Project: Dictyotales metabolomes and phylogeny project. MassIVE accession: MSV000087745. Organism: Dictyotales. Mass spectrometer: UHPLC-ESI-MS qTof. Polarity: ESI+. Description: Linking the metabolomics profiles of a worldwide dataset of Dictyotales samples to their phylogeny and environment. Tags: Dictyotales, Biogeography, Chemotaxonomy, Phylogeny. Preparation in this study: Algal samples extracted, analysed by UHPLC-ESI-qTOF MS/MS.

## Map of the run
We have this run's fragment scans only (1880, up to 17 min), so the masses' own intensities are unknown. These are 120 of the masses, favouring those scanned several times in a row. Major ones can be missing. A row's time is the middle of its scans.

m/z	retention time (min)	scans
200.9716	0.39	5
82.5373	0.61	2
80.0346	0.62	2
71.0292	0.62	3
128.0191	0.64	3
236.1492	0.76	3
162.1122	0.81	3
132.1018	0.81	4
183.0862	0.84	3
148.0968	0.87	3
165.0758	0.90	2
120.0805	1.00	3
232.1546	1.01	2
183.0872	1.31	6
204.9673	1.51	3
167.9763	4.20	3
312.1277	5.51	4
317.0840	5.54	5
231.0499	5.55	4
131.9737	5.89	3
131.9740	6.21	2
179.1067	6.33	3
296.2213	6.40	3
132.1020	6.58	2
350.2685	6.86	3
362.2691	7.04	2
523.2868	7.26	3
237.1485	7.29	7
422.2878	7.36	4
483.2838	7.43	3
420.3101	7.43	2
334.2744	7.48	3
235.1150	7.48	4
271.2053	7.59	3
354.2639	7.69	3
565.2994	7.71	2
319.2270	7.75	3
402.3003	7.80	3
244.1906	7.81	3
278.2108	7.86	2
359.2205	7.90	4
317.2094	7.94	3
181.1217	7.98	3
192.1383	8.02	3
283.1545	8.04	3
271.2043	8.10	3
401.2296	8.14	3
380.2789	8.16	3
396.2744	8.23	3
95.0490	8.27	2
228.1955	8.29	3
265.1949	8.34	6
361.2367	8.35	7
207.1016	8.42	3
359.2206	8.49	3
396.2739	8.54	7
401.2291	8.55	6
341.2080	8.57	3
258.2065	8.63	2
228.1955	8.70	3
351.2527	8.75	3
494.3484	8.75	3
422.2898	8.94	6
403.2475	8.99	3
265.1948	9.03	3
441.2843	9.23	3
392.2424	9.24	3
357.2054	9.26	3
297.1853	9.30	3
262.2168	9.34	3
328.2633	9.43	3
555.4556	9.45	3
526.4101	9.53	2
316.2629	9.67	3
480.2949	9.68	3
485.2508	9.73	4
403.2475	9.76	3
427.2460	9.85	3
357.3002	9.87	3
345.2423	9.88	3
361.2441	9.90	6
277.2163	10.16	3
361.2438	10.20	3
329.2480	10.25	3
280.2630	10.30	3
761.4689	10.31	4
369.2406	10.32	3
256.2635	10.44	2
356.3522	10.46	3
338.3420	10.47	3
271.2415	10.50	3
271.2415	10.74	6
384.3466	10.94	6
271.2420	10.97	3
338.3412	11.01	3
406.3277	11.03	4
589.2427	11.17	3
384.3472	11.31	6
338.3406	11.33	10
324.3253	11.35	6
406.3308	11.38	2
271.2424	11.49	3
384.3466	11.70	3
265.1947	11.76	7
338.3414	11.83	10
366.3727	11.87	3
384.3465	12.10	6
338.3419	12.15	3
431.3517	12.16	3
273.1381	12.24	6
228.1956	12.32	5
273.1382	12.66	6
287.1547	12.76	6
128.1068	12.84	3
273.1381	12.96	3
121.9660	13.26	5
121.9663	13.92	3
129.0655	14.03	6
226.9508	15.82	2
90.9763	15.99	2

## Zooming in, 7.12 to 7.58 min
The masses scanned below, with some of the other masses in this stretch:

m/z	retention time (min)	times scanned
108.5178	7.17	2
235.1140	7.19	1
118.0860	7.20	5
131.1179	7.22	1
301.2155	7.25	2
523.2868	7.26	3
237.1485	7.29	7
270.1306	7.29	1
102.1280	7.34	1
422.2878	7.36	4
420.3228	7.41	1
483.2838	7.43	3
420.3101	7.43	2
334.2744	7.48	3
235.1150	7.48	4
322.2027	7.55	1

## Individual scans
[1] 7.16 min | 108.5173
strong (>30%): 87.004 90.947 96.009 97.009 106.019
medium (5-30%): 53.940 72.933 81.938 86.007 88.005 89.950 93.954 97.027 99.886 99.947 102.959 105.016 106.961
Unknown.

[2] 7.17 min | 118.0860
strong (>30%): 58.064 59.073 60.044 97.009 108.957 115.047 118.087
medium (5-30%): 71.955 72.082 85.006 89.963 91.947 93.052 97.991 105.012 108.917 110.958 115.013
Composition C5H12NO2+; not identified further.

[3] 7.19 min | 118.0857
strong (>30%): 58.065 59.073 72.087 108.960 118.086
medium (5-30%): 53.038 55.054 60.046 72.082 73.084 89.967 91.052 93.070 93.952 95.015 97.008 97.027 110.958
Composition C5H12NO2+; not identified further.

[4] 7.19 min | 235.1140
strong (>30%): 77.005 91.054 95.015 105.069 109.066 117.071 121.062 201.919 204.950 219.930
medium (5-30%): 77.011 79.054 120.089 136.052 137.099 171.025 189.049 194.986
Fragments with one fitting formula: 117.071 C9H9+, 105.069 C8H9+, 91.054 C7H7+, 79.054 C6H7+. Often a marker: 91.054 (benzyl or tropylium); isomers are possible.

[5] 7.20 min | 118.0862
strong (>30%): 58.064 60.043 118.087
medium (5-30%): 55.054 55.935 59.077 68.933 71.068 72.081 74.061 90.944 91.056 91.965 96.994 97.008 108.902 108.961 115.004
Composition C5H12NO2+; not identified further.

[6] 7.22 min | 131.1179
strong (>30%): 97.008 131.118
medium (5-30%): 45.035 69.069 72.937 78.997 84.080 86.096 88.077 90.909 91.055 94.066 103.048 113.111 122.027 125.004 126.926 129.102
Ion C6H15N2O+, likely [M+H]+ of C6H14N2O; structure open. Much of the strong signal is not assigned to this ion.

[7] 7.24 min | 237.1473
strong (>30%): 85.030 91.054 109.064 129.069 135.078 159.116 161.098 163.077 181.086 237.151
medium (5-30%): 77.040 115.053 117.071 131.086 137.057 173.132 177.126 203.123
Formula candidates: C14H21O3+ 0.86. If C14H21O3+: assigned ions: 181.086 C10H13O3+, 177.126 C12H17O+, 173.132 C13H17+, 159.116 C12H15+, 131.086 C10H11+, 129.069 C10H9+, 115.053 C9H7+, 109.064 C7H9O+, 91.054 C7H7+, 85.030 C4H5O2+. Neutral losses: C4H8 to 181.086, C2H4O2 to 177.126, CH2O2 + H2O to 173.132.

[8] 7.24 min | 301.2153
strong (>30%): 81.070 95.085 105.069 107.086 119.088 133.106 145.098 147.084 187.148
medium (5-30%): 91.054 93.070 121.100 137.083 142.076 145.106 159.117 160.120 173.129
Composition C20H29O2+; not identified further. Much of the strong signal is not assigned to this ion.

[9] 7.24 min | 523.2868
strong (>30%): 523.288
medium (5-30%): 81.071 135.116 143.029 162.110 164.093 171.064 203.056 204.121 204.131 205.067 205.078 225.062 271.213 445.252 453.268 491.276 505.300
Fragments with one fitting formula: 81.071 C6H9+.

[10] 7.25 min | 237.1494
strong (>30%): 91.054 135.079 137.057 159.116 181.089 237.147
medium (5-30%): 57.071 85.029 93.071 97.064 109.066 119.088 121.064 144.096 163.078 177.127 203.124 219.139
Ion C14H21O3+, likely [M+H]+ of C14H20O3; structure open.
Annotated peaks: 237.147 C14H21O3+ precursor; 219.139 C14H19O2+ loss of H2O; 177.127 C12H17O+ loss of C2H4O2; 159.116 C12H15+ loss of C2H6O3; 135.079 C9H11O+ loss of C5H10O2; 121.064 C8H9O+ loss of C6H12O2; 109.066 C7H9O+ loss of C7H12O2; 97.064 C6H9O+ loss of C8H12O2; 93.071 C7H9+ loss of C7H12O3; 91.054 C7H7+ loss of C7H14O3; 85.029 C4H5O2+ loss of C10H16O; 57.071 C4H9+ loss of C10H12O3

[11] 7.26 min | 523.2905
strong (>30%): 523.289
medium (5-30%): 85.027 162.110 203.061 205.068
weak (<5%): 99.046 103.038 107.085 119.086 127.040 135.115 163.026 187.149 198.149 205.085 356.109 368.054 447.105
Fragments with one fitting formula: 119.086 C9H11+, 103.038 C4H7O3+.

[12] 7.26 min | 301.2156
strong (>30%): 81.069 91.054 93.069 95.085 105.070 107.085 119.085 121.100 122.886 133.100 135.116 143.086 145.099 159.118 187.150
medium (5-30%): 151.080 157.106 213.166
Composition C20H29O2+; not identified further.
Annotated peaks: 159.118 C12H15+ loss of C8H14O2; 143.086 C11H11+ loss of C9H18O2; 135.116 C10H15+ loss of C10H14O2; 121.100 C9H13+ loss of C11H16O2; 119.085 C9H11+ loss of C11H18O2; 107.085 C8H11+ loss of C12H18O2; 105.070 C8H9+ loss of C12H20O2; 95.085 C7H11+; 93.069 C7H9+; 91.054 C7H7+; 81.069 C6H9+

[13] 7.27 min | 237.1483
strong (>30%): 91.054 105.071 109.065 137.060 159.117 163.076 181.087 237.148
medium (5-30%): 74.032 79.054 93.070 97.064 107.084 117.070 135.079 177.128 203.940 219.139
Ion C14H21O3+, likely [M+H]+ of C14H20O3; structure open.
Annotated peaks: 237.148 C14H21O3+ precursor; 219.139 C14H19O2+ loss of H2O; 181.087 C10H13O3+ loss of C4H8; 177.128 C12H17O+ loss of C2H4O2; 163.076 C10H11O2+ loss of C4H10O; 159.117 C12H15+ loss of C2H6O3; 137.060 C8H9O2+ loss of C6H12O; 117.070 C9H9+ loss of C5H12O3; 109.065 C7H9O+ loss of C7H12O2; 105.071 C8H9+ loss of C6H12O3; 97.064 C6H9O+ loss of C8H12O2; 93.070 C7H9+ loss of C7H12O3; 91.054 C7H7+ loss of C7H14O3; 79.054 C6H7+ loss of C8H14O3

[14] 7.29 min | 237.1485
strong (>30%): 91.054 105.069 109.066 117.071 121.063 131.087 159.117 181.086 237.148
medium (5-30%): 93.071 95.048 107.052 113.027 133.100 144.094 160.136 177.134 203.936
Composition C14H21O3+; not identified further.

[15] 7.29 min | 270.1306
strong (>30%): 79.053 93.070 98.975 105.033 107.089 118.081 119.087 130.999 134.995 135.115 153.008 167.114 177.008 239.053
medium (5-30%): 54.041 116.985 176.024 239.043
Fragments with one fitting formula: 93.070 C7H9+.

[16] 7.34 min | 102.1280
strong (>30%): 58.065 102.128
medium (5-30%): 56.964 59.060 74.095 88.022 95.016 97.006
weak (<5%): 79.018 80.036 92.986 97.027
[M+H]+ of C6H15N; best candidate, uncertain: Triethylamine, CCN(CC)CC.

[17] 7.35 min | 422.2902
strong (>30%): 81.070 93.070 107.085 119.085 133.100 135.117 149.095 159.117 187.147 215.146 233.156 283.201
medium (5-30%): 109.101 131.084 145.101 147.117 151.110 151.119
Best ion formula, uncertain: C24H40NO5+.
Annotated peaks: 187.147 C14H19+; 159.117 C12H15+; 149.095 C10H13O+; 147.117 C11H15+; 145.101 C11H13+; 135.117 C10H15+; 133.100 C10H13+; 119.085 C9H11+; 109.101 C8H13+; 107.085 C8H11+; 93.070 C7H9+; 81.070 C6H9+

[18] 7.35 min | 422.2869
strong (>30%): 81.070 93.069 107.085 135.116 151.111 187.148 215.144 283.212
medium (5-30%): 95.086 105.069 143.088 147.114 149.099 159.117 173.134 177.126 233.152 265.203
Best ion formula, uncertain: C24H40NO5+. This scan alone may not settle the call.
Annotated peaks: 265.203 C16H27NO2+•; 233.152 C15H21O2+ loss of C9H19NO3; 215.144 C15H19O+; 187.148 C14H19+; 159.117 C12H15+; 151.111 C10H15O+; 135.116 C10H15+; 107.085 C8H11+; 105.069 C8H9+; 95.086 C7H11+; 93.069 C7H9+; 81.070 C6H9+

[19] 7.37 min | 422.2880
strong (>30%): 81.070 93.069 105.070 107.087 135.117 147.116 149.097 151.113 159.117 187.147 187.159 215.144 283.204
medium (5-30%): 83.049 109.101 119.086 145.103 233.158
Best ion formula, uncertain: C24H40NO5+.
Annotated peaks: 215.144 C15H19O+; 187.147 C14H19+; 159.117 C12H15+; 149.097 C10H13O+; 147.116 C11H15+; 135.117 C10H15+; 119.086 C9H11+; 109.101 C8H13+; 105.070 C8H9+; 93.069 C7H9+; 83.049 C5H7O+; 81.070 C6H9+

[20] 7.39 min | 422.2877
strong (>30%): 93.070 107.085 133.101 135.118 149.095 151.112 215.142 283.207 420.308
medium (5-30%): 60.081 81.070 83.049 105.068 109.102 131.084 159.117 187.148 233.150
Best ion formula, uncertain: C24H40NO5+.
Annotated peaks: 215.142 C15H19O+; 187.148 C14H19+; 159.117 C12H15+; 151.112 C10H15O+; 149.095 C10H13O+; 135.118 C10H15+; 133.101 C10H13+; 109.102 C8H13+; 107.085 C8H11+; 93.070 C7H9+; 83.049 C5H7O+; 81.070 C6H9+; 60.081 C3H10N+
Possible structures for C24H39NO5 [M+H]+ (probability): C=CC1(C)CC(=O)C2C3(C)CCCC(C)(C)C3C(O)C(OC(=O)CN(C)C)C2(C)O1: 0.05; CC1C(=CC(=O)N(C)CCO)CCC2C3(C)CCC(O)C(C)(C)C3C(=O)C(O)C12C: 0.05; not listed: 0.90

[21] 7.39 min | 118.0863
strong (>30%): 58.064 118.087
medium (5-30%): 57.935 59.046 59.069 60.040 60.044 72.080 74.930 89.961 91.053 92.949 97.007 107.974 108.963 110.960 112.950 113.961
Composition C5H12NO2+; not identified further.

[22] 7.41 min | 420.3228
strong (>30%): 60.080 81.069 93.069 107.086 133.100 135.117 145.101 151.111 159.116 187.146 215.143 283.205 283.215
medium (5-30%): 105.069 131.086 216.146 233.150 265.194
Fragments with one fitting formula: 159.116 C12H15+, 145.101 C11H13+, 135.117 C10H15+, 131.086 C10H11+, 107.086 C8H11+, 105.069 C8H9+, 93.069 C7H9+, 60.080 C3H10N+.

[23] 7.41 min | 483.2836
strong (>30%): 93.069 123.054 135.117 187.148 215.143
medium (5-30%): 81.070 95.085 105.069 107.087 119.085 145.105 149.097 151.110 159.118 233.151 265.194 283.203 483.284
Fragments with one fitting formula: 159.118 C12H15+, 135.117 C10H15+, 105.069 C8H9+, 95.085 C7H11+, 93.069 C7H9+, 81.070 C6H9+.

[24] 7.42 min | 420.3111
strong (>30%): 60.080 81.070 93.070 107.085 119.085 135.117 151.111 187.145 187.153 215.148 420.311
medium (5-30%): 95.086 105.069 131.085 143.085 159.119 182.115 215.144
Best ion formula, uncertain: C25H42NO4+.
Annotated peaks: 420.311 C25H42NO4+ precursor; 215.144 C15H19O+; 151.111 C10H15O+; 143.085 C11H11+; 135.117 C10H15+; 131.085 C10H11+; 119.085 C9H11+; 107.085 C8H11+; 105.069 C8H9+; 95.086 C7H11+; 93.070 C7H9+; 81.070 C6H9+; 60.080 C3H10N+

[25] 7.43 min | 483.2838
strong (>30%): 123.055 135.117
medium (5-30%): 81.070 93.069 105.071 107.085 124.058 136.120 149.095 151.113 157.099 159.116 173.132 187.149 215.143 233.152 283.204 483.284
Fragments with one fitting formula: 173.132 C13H17+, 135.117 C10H15+, 107.085 C8H11+, 93.069 C7H9+, 81.070 C6H9+.

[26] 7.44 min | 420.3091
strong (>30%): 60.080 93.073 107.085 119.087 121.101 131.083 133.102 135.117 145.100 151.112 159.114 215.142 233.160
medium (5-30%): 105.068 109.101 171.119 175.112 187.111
Formula candidates: C25H42NO4+ 0.70. If C25H42NO4+: peaks explained: 215.142 C15H19O+, 187.111 C13H15O+, 175.112 C12H15O+, 151.112 C10H15O+, 145.100 C11H13+, 135.117 C10H15+, 133.102 C10H13+, 121.101 C9H13+, 119.087 C9H11+, 109.101 C8H13+, 107.085 C8H11+, 60.080 C3H10N+.

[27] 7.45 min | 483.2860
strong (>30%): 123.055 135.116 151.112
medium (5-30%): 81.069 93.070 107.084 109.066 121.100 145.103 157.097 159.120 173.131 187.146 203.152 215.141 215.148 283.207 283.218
Fragments with one fitting formula: 93.070 C7H9+.

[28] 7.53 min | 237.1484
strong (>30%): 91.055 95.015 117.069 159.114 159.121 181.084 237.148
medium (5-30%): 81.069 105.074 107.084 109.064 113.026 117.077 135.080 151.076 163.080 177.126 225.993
Composition C14H21O3+; not identified further. This scan alone may not settle the call.

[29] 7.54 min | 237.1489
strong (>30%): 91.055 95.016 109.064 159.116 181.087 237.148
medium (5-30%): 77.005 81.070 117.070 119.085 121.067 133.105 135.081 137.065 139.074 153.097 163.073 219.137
Ion C14H21O3+, likely [M+H]+ of C14H20O3; structure open.
Annotated peaks: 237.148 C14H21O3+ precursor; 219.137 C14H19O2+ loss of H2O; 181.087 C10H13O3+ loss of C4H8; 159.116 C12H15+ loss of C2H6O3; 139.074 C8H11O2+ loss of C6H10O; 135.081 C9H11O+ loss of C5H10O2; 119.085 C9H11+ loss of C5H10O3; 117.070 C9H9+ loss of C5H12O3; 109.064 C7H9O+ loss of C7H12O2; 91.055 C7H7+ loss of C7H14O3; 81.070 C6H9+ loss of C8H12O3

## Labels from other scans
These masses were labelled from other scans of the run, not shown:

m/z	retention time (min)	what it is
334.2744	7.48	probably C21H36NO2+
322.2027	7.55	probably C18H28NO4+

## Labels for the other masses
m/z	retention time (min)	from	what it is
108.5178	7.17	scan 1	unknown
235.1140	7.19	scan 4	unknown
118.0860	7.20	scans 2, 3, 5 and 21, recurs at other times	probably C5H12NO2+ (perhaps background, or a peak's tail)
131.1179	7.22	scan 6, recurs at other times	probably C6H14N2O [M+H]+ (the spectrum may be mixed) (perhaps background, or a peak's tail)
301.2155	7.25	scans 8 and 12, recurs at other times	probably C20H29O2+ (the spectrum may be mixed) (perhaps background, or a peak's tail)
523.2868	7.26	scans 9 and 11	unknown
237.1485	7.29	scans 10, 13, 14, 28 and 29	probably C14H20O3 [M+H]+
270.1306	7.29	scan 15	unknown
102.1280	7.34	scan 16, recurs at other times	tentatively Triethylamine, C6H15N [M+H]+, usually a lab contaminant (perhaps background, or a peak's tail)
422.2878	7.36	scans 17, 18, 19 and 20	tentatively C24H40NO5+
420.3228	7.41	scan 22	unknown
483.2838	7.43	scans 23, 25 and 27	unknown
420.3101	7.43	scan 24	tentatively C25H42NO4+
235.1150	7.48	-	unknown